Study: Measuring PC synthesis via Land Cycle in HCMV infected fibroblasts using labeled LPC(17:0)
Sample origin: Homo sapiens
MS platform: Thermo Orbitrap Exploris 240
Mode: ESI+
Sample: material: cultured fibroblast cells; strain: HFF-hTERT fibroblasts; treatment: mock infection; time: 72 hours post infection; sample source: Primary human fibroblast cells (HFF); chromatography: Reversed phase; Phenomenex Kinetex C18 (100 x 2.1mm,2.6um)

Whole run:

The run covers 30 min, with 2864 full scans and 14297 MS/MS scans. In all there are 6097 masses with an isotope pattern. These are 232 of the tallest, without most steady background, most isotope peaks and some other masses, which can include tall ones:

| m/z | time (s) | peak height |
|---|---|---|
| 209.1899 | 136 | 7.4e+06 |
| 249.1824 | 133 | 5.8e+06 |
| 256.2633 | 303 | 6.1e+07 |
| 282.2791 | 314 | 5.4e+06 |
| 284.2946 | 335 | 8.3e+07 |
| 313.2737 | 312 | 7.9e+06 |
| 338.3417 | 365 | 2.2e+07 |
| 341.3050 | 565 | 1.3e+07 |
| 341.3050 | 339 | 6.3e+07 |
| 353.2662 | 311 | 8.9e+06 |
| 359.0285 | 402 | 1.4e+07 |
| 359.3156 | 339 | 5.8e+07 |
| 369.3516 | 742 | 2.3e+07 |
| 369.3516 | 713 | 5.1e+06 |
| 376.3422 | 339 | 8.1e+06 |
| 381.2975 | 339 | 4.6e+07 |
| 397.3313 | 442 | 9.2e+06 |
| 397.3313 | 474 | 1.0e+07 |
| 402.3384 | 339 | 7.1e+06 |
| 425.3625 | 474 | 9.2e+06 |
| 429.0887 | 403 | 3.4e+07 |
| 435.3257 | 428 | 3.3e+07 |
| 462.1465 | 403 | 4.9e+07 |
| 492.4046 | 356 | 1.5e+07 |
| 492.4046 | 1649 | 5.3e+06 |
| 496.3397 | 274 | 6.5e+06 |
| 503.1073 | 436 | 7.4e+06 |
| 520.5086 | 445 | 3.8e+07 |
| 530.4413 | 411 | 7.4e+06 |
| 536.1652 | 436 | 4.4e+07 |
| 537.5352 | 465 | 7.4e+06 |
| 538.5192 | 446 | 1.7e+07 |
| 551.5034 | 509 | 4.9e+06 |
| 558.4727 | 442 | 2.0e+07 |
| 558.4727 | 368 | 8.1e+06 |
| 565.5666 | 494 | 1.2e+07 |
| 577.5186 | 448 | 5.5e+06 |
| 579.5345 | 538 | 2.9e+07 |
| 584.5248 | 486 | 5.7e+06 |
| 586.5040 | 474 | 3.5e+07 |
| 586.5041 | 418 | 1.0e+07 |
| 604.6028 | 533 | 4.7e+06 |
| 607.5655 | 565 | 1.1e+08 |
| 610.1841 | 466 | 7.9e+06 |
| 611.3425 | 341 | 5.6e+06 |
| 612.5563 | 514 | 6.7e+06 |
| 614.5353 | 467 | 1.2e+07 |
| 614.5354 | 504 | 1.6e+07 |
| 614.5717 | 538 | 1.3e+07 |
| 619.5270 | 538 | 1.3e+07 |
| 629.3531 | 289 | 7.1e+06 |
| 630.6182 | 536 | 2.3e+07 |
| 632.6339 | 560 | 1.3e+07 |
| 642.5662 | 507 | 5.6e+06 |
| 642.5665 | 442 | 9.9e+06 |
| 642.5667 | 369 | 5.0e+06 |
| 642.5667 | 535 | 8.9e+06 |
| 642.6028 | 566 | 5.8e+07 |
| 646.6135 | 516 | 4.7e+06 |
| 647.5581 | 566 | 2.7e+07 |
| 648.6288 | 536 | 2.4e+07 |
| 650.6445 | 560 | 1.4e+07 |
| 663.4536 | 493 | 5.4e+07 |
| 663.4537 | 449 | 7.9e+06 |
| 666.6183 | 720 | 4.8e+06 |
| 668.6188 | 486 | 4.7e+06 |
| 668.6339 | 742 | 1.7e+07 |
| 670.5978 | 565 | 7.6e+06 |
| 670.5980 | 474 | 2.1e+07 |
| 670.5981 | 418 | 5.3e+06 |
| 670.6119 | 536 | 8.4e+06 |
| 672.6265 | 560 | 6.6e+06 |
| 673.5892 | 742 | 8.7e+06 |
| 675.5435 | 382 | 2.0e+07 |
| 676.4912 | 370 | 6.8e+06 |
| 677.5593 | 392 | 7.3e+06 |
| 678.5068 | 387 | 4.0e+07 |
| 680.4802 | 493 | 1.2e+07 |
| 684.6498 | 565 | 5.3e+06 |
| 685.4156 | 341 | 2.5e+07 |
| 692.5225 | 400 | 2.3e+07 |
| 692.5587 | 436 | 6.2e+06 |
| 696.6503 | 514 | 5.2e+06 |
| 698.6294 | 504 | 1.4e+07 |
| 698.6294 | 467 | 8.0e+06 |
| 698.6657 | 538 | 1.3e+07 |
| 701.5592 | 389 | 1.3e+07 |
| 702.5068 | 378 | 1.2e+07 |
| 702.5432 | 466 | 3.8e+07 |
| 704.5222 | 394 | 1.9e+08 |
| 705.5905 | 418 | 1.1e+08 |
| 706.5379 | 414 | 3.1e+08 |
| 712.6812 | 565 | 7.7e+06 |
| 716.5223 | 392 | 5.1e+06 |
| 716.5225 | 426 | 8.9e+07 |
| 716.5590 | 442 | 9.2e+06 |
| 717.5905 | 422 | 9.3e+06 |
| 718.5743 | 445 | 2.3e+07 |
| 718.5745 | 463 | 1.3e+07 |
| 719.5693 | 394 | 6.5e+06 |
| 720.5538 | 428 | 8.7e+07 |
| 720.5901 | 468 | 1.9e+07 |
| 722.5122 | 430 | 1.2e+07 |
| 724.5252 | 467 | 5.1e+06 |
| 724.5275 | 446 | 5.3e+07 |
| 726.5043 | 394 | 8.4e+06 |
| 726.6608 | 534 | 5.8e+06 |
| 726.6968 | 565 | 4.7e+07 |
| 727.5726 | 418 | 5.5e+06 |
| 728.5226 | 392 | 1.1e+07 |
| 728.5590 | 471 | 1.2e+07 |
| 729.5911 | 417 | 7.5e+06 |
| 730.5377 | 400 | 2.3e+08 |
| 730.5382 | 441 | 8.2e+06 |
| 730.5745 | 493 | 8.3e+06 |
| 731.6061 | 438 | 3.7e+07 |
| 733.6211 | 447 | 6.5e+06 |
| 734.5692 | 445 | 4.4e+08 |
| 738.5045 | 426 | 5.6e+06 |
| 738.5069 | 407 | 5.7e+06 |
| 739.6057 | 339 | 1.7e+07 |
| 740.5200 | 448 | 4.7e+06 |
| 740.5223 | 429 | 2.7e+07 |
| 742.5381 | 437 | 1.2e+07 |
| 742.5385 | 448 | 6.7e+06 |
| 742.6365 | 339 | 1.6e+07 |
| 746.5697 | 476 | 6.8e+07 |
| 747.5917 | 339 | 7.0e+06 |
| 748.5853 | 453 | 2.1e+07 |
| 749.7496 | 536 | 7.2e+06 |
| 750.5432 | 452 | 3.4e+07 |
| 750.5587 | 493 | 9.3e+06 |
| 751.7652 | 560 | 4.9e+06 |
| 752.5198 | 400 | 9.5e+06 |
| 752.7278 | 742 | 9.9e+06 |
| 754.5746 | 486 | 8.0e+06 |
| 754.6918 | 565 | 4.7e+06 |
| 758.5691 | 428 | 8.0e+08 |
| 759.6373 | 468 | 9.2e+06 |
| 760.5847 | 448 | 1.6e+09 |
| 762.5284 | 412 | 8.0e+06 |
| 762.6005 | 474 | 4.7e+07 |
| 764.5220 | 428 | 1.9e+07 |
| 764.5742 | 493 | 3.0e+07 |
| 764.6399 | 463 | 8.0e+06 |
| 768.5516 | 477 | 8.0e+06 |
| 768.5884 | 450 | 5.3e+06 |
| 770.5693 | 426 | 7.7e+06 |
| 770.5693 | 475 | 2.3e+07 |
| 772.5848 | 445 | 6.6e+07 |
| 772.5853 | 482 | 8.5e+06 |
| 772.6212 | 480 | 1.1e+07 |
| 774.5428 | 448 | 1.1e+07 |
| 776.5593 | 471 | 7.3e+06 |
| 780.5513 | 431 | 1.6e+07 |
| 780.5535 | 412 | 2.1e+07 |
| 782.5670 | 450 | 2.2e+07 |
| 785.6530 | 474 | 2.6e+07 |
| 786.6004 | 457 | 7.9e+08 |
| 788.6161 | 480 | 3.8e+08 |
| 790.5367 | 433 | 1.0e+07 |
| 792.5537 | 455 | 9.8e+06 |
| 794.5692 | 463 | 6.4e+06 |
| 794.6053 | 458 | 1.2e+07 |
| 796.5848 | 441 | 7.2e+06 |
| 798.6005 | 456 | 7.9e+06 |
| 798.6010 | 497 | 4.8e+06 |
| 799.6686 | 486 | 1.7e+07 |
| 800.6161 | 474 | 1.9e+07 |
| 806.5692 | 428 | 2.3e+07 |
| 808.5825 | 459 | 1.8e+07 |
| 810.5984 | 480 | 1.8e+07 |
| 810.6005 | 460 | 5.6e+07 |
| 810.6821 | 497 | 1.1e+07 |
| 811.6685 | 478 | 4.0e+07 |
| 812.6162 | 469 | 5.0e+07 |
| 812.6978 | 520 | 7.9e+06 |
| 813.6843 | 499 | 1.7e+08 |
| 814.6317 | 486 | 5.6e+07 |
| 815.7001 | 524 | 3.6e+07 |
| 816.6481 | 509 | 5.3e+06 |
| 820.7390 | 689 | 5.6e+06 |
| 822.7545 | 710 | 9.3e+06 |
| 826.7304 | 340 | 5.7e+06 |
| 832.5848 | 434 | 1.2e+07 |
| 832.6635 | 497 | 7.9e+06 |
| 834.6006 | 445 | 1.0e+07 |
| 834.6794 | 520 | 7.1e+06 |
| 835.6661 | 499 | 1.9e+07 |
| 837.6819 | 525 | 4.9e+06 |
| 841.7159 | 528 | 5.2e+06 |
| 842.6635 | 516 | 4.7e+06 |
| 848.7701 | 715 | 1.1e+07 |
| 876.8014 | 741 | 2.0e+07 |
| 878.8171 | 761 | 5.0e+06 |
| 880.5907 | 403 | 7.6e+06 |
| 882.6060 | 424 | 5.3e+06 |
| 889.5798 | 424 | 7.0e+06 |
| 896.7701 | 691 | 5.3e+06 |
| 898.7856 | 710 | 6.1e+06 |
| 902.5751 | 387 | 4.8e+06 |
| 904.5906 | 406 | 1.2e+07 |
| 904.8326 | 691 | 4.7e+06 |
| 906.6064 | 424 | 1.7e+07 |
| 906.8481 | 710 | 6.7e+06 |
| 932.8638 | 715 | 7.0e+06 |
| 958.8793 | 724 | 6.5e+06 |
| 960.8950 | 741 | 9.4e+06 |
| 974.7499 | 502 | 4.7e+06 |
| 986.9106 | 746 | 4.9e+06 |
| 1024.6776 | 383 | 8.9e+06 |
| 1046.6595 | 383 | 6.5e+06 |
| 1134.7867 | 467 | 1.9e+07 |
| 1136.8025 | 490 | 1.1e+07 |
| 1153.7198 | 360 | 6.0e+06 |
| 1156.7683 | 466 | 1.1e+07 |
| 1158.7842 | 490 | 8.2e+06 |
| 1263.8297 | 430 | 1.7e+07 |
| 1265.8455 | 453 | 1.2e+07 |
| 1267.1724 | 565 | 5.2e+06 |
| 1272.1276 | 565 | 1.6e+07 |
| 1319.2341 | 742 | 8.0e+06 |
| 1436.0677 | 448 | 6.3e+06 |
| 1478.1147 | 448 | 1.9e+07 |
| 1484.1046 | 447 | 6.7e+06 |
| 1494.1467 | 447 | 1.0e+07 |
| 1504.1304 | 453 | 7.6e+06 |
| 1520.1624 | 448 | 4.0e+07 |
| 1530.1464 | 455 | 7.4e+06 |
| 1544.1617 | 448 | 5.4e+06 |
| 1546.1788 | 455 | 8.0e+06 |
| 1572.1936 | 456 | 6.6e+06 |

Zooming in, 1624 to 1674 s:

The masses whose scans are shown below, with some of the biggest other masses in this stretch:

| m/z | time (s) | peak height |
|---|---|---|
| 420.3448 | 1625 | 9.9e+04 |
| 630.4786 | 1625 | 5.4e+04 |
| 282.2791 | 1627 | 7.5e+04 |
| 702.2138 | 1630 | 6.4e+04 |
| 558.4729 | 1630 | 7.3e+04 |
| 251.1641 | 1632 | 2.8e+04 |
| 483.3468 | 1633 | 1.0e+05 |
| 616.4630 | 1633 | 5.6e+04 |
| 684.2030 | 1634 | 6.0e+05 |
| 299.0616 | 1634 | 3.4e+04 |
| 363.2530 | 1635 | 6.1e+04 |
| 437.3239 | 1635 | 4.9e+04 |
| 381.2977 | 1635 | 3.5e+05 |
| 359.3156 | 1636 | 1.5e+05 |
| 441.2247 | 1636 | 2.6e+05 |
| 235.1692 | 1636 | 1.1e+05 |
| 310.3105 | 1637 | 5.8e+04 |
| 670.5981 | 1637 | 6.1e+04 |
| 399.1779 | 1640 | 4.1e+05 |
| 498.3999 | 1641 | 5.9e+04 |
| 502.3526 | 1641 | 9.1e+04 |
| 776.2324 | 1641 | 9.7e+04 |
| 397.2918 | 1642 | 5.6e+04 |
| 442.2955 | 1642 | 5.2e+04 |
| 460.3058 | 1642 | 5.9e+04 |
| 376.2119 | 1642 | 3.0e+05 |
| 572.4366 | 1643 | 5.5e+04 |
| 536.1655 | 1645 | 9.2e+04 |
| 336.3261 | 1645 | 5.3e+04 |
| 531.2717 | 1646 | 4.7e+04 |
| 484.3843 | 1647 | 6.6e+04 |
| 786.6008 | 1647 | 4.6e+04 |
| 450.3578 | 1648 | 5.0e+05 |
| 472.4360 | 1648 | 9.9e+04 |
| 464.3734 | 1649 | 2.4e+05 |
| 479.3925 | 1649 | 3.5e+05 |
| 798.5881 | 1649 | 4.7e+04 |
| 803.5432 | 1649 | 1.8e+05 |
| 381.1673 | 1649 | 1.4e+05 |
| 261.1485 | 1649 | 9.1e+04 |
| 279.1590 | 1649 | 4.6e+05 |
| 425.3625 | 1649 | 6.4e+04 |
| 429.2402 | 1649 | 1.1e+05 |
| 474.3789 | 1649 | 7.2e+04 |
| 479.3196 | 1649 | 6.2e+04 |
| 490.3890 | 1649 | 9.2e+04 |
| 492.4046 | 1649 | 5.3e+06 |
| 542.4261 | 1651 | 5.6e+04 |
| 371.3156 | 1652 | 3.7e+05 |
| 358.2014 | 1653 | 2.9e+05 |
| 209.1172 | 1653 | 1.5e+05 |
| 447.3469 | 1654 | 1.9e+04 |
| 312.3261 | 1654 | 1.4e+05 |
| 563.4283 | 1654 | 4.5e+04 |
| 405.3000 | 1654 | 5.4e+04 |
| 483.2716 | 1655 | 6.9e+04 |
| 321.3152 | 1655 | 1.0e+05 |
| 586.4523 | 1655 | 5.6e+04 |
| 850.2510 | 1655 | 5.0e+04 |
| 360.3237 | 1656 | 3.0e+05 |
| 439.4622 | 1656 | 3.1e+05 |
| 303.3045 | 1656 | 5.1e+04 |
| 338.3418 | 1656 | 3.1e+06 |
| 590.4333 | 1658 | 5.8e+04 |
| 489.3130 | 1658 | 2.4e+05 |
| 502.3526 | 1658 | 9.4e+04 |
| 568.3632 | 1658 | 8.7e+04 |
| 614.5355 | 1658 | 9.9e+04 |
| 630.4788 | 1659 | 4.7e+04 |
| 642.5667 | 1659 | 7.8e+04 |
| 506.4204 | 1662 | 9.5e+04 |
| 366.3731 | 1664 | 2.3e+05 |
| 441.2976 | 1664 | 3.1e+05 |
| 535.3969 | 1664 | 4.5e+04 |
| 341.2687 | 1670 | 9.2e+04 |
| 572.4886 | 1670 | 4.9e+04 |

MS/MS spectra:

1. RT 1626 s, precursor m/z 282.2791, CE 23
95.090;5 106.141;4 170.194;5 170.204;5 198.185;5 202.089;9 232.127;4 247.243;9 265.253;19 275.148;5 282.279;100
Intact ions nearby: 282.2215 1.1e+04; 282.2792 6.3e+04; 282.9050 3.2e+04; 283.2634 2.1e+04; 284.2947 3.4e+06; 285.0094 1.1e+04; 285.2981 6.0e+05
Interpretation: Tentatively the lipid FA 18:1 amide (C18H35NO, [M+H]+). Estimated probability 0.63.
Fragment ions:
  m/z 198.185 C12H24NO+
  m/z 247.243 C18H31+
  m/z 265.253 C18H33O+
  m/z 282.279 precursor

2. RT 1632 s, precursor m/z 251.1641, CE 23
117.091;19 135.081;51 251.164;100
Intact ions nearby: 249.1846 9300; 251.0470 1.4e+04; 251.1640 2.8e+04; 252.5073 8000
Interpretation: The ion is C15H23O3+. Estimated probability 0.99.
Fragment ions:
  m/z 117.091 C6H13O2+
  m/z 135.081 C9H11O+
  m/z 251.164 precursor

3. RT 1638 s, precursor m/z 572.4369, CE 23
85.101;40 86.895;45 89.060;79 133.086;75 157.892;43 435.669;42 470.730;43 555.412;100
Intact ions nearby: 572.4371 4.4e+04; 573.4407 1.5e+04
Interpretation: Tentative composition C28H62NO10+.

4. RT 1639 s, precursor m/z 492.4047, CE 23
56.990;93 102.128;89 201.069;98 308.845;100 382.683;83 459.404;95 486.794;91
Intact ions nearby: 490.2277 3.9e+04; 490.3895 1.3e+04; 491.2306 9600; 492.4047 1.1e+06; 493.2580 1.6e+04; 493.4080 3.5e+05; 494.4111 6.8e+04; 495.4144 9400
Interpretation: Tentative composition C30H54NO4+. This scan alone may not settle the call. Some main peaks are unassigned, so the spectrum may be mixed.

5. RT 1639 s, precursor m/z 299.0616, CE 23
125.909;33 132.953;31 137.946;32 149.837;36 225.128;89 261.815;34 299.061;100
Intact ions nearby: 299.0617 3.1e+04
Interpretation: Reads as inorganic or metal-containing ion. Estimated probability 0.65.

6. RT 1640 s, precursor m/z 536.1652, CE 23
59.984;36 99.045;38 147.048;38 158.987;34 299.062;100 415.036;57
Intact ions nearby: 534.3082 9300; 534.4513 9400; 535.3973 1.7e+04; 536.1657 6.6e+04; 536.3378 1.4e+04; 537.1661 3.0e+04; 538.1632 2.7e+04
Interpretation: Reads as siloxane background ion. This scan alone may not settle the call. Estimated probability 0.93.

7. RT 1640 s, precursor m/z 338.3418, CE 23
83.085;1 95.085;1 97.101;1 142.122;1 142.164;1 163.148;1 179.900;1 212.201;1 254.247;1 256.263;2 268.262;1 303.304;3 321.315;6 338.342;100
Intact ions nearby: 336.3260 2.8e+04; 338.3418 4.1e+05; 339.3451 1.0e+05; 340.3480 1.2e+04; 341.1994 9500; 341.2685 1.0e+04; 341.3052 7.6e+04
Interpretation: Tentatively the lipid FA 22:1 amide (C22H43NO, [M+H]+). Estimated probability 0.68.
Fragment ions:
  m/z 83.085 C6H11+
  m/z 95.085 C7H11+
  m/z 97.101 C7H13+
  m/z 142.122 C8H16NO+
  m/z 163.148 C12H19+
  m/z 212.201 C13H26NO+
  m/z 254.247 C16H32NO+
  m/z 256.263 C16H34NO+
  m/z 268.262 C17H34NO+
  m/z 303.304 C22H39+
  m/z 321.315 C22H41O+
  m/z 338.342 precursor

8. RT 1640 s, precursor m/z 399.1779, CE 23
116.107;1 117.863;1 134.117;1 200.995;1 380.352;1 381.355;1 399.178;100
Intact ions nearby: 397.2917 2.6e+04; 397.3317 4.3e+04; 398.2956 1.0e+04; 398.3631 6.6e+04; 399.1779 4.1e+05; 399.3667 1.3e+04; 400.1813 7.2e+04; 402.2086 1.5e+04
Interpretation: Tentative composition C21H28NaO6+. This ion alone may not settle the call.

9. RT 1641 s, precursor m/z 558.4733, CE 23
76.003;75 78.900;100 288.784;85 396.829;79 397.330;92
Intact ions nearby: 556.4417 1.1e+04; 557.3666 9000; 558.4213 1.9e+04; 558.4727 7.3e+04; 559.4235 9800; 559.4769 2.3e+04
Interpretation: Tentative composition C32H64NO6+. This scan alone may not settle the call. Some main peaks are unassigned, so the spectrum may be mixed.

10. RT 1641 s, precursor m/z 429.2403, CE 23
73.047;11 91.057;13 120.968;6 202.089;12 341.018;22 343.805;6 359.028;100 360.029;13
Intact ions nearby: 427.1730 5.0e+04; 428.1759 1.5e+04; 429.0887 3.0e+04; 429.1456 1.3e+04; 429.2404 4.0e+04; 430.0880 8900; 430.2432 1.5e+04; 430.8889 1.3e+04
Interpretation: Reads as siloxane background ion. Estimated probability 0.95. The spectrum may be mixed.

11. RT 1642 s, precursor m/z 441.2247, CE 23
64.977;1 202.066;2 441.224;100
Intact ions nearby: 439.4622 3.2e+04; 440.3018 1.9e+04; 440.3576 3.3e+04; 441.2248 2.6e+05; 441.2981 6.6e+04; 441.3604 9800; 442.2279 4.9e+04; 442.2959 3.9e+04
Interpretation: Tentative composition C24H34NaO6+. This ion alone may not settle the call.

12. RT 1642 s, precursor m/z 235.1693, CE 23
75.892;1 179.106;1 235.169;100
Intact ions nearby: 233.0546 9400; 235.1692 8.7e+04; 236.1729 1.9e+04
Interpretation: The ion is C15H23O2+. This scan alone may not settle the call. Estimated probability 0.91.
Fragment ions:
  m/z 179.106 C11H15O2+
  m/z 235.169 precursor

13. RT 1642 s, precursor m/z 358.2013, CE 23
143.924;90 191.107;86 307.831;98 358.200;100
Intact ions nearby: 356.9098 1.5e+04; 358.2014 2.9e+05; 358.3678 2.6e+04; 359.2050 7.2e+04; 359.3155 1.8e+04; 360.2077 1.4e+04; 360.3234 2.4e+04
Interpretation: Tentative composition C21H28NO4+.

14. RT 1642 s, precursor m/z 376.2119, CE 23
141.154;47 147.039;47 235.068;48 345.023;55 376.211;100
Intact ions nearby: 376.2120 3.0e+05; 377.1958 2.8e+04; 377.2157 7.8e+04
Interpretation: Tentative composition C21H30NO5+. This scan alone may not settle the call. Some main peaks are unassigned, so the spectrum may be mixed.

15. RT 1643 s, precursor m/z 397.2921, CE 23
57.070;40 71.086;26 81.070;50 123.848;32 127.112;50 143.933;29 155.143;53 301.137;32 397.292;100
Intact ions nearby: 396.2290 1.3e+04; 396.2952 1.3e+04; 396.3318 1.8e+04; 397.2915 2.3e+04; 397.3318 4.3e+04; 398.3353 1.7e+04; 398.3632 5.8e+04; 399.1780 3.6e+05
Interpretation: Tentative composition C23H41O5+. Estimated probability 0.73. The spectrum may be mixed.
Fragment ions:
  m/z 57.070 C4H9+
  m/z 71.086 C5H11+
  m/z 81.070 C6H9+
  m/z 127.112 C8H15O+
  m/z 155.143 C10H19O+
  m/z 397.292 precursor

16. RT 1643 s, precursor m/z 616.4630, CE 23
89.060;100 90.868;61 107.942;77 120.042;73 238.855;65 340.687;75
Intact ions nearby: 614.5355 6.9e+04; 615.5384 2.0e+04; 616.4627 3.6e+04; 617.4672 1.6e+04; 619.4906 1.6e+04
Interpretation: The ion is C30H66NO11+. This scan alone may not settle the call. Some main peaks are unassigned, so the spectrum may be mixed.

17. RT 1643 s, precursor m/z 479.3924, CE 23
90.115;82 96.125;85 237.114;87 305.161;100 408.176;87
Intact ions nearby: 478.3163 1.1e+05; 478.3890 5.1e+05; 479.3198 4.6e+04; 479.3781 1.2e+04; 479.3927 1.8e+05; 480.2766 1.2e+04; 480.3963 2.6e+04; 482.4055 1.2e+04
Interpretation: Tentative composition C29H52NO4+. What was isolated is the M+1 isotope of that ion.

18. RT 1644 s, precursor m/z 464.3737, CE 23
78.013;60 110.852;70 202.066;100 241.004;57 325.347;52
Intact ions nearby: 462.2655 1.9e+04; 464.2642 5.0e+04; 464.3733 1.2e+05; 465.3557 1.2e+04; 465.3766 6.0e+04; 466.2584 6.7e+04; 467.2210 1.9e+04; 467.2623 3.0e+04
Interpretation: Tentative composition C28H50NO4+. Some main peaks are unassigned, so the spectrum may be mixed.

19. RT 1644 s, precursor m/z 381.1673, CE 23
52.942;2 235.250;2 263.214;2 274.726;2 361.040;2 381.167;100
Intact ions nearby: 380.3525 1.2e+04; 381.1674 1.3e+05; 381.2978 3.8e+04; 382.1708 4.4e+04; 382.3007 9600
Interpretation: Tentative composition C21H26NaO5+. This ion alone may not settle the call.

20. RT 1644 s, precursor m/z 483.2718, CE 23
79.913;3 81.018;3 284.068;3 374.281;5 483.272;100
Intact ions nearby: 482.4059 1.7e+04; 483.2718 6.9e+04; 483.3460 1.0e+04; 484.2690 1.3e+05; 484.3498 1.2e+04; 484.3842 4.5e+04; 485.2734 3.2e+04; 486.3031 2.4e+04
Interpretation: Tentative composition C27H40NaO6+. This ion alone may not settle the call. Estimated probability 0.67.
Fragment ions:
  m/z 374.281 C24H38O3+•
  m/z 483.272 precursor

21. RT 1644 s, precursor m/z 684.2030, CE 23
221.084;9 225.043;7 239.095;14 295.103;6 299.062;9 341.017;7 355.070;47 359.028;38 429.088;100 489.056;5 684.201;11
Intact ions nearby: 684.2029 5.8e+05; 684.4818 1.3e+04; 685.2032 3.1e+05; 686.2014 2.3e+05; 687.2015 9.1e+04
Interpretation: Reads as siloxane background ion. Estimated probability 0.95.

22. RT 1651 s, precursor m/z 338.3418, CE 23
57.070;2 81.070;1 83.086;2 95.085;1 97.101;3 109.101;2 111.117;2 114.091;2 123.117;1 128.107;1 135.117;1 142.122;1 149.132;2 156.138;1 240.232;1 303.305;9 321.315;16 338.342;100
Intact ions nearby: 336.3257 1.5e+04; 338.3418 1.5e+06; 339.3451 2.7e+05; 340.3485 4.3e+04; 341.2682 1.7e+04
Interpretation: The ion is C22H44NO+. Estimated probability 1.00. Likely class: Fatty Acyls.
Fragment ions:
  m/z 57.070 C4H9+
  m/z 81.070 C6H9+
  m/z 83.086 C6H11+
  m/z 95.085 C7H11+
  m/z 97.101 C7H13+
  m/z 109.101 C8H13+
  m/z 111.117 C8H15+
  m/z 114.091 C6H12NO+
  m/z 123.117 C9H15+
  m/z 128.107 C7H14NO+
  m/z 135.117 C10H15+
  m/z 142.122 C8H16NO+
  m/z 149.132 C11H17+
  m/z 156.138 C9H18NO+
  m/z 240.232 C15H30NO+
  m/z 303.305 C22H39+
  m/z 321.315 C22H41O+
  m/z 338.342 precursor

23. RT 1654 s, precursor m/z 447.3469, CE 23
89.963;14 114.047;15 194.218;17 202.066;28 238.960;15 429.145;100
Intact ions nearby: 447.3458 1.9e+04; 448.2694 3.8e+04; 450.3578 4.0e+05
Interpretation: Tentative composition C28H47O4+. This ion alone may not settle the call. Some main peaks are unassigned, so the spectrum may be mixed.

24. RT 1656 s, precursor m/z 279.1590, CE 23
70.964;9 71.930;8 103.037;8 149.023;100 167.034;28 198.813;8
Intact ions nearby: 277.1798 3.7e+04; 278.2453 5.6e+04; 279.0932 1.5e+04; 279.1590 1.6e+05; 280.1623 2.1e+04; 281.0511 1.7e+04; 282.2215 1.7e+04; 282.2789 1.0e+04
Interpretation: C16H23O4+; most likely C16H22O4 as [M+H]+. No structure assigned. Estimated probability 0.96. Likely class: Benzene and substituted derivatives.
Fragment ions:
  m/z 149.023 C8H5O3+
  m/z 167.034 C8H7O4+

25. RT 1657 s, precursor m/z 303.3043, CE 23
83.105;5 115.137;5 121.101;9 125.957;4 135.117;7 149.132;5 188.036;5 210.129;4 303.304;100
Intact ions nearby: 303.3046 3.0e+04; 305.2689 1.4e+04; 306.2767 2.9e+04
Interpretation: This mass peaks at the same time as that of scan 7, which has this ion among its fragments, so it may be a piece formed before the scan. From this scan alone: Tentative composition C22H39+.

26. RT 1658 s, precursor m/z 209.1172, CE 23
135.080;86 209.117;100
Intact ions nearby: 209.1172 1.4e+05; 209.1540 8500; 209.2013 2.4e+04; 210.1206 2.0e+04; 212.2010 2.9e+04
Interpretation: The ion is C12H17O3+. Estimated probability 0.96.
Fragment ions:
  m/z 135.080 C9H11O+
  m/z 209.117 precursor

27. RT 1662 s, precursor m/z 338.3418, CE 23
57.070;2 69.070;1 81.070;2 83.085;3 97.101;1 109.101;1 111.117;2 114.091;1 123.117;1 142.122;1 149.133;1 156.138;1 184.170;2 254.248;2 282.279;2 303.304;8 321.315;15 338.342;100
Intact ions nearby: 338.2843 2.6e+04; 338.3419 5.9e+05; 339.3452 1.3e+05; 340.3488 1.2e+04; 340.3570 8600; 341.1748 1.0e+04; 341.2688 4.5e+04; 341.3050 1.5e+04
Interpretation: C22H44NO+; most likely C22H43NO as [M+H]+. No structure assigned. Estimated probability 0.97. Likely class: Fatty Acyls.
Fragment ions:
  m/z 57.070 C4H9+
  m/z 69.070 C5H9+
  m/z 81.070 C6H9+
  m/z 83.085 C6H11+
  m/z 97.101 C7H13+
  m/z 109.101 C8H13+
  m/z 111.117 C8H15+
  m/z 114.091 C6H12NO+
  m/z 123.117 C9H15+
  m/z 142.122 C8H16NO+
  m/z 149.133 C11H17+
  m/z 156.138 C9H18NO+
  m/z 184.170 C11H22NO+
  m/z 254.248 C16H32NO+
  m/z 282.279 C18H36NO+
  m/z 303.304 C22H39+
  m/z 321.315 C22H41O+
  m/z 338.342 precursor

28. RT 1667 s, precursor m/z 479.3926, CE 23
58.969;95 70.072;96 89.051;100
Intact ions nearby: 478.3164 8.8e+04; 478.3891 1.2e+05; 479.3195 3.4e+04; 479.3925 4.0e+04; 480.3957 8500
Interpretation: Tentative composition C29H52NO4+. What was isolated is the M+1 isotope of that ion.

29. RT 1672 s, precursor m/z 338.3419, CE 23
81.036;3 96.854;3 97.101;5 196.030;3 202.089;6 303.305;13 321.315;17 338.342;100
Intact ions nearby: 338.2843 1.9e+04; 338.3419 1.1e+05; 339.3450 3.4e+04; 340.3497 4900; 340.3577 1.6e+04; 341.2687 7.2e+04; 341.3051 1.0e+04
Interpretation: The ion is C22H44NO+. Estimated probability 1.00.
Fragment ions:
  m/z 97.101 C7H13+
  m/z 303.305 C22H39+
  m/z 321.315 C22H41O+
  m/z 338.342 precursor

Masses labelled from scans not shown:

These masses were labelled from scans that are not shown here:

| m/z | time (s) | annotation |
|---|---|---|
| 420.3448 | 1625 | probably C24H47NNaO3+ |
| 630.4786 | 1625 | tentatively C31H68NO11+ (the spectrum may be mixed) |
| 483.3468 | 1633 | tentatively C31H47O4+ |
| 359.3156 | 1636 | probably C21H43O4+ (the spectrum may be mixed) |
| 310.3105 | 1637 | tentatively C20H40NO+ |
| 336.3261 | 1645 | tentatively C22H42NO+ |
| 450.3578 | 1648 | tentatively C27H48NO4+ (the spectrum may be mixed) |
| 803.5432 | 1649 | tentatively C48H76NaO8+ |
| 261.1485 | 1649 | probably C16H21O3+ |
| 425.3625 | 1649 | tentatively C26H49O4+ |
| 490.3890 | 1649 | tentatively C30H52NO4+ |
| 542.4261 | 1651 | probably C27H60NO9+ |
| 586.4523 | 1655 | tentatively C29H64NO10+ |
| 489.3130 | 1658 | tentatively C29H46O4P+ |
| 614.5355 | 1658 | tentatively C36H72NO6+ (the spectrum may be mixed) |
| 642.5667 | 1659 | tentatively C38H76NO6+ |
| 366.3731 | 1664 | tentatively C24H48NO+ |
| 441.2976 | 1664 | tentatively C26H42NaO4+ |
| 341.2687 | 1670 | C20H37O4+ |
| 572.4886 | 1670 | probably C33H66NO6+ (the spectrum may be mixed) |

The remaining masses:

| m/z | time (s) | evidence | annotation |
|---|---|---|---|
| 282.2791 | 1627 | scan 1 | tentatively FA 18:1 amide, C18H35NO [M+H]+, usually a lab contaminant |
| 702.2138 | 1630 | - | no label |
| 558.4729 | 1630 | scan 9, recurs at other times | tentatively C32H64NO6+ (the spectrum may be mixed) (perhaps background, or a peak's tail) |
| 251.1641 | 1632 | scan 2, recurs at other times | C15H23O3+ (perhaps background, or a peak's tail) |
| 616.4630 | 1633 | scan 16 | probably C30H66NO11+ (the spectrum may be mixed) |
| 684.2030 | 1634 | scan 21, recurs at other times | probably a siloxane background ion (perhaps background, or a peak's tail) |
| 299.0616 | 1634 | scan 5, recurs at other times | probably an inorganic or metal-containing ion (perhaps background, or a peak's tail) |
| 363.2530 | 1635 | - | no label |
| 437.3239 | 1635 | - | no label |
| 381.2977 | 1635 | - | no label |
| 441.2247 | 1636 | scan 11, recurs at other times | tentatively C24H34NaO6+ (perhaps background, or a peak's tail) |
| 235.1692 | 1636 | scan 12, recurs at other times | probably C15H23O2+ (perhaps background, or a peak's tail) |
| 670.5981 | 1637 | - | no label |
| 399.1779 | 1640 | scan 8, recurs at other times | tentatively C21H28NaO6+ (perhaps background, or a peak's tail) |
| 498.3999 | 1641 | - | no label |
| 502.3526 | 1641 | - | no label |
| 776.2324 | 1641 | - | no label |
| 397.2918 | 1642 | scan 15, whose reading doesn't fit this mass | no label |
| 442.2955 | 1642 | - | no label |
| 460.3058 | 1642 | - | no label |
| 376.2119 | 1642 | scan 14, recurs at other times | tentatively C21H30NO5+ (the spectrum may be mixed) (perhaps background, or a peak's tail) |
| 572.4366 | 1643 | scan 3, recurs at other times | tentatively C28H62NO10+ (perhaps background, or a peak's tail) |
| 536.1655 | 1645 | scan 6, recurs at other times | probably a siloxane background ion (perhaps background, or a peak's tail) |
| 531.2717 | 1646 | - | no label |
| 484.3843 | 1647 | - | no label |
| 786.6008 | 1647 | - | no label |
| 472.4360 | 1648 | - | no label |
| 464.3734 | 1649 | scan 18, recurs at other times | tentatively C28H50NO4+ (the spectrum may be mixed) (perhaps background, or a peak's tail) |
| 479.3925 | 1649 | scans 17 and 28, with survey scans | probably an isotope peak of 478.3890 |
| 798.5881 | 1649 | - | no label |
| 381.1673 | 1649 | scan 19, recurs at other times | tentatively C21H26NaO5+ (perhaps background, or a peak's tail) |
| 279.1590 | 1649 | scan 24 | probably C16H22O4 [M+H]+ |
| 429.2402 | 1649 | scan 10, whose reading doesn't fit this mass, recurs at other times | no label (perhaps background, or a peak's tail) |
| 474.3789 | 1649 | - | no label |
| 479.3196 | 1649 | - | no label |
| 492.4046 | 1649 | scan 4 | tentatively C30H54NO4+ (the spectrum may be mixed) |
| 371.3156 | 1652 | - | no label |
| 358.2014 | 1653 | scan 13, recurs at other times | tentatively C21H28NO4+ (perhaps background, or a peak's tail) |
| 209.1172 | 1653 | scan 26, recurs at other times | C12H17O3+ (perhaps background, or a peak's tail) |
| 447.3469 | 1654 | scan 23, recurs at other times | tentatively C28H47O4+ (the spectrum may be mixed) (perhaps background, or a peak's tail) |
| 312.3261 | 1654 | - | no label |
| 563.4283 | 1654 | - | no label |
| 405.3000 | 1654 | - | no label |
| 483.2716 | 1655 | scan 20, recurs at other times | tentatively C27H40NaO6+ (perhaps background, or a peak's tail) |
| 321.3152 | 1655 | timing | probably [M+H-NH3]+ of the molecule that gives 338.3418 (tentatively FA 22:1 amide), usually a lab contaminant |
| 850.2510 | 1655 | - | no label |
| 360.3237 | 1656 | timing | probably [M+Na]+ of the molecule that gives 338.3418 (tentatively FA 22:1 amide), usually a lab contaminant |
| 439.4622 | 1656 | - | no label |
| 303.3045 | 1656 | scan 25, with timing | C22H39+, probably an in-source fragment of the molecule that gives 338.3418 (tentatively FA 22:1 amide), usually a lab contaminant |
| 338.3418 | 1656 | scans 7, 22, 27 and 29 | tentatively FA 22:1 amide, C22H43NO [M+H]+, usually a lab contaminant |
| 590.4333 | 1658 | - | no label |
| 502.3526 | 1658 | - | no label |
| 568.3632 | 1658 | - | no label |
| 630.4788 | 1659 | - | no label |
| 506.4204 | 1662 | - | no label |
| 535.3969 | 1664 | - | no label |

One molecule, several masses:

- At 1656 s, 4 masses probably come from one molecule, tentatively FA 22:1 amide (C22H43NO), usually a lab contaminant: 338.3418 [M+H]+, 360.3237 [M+Na]+, 321.3152 [M+H-NH3]+ and 303.3045 fragment.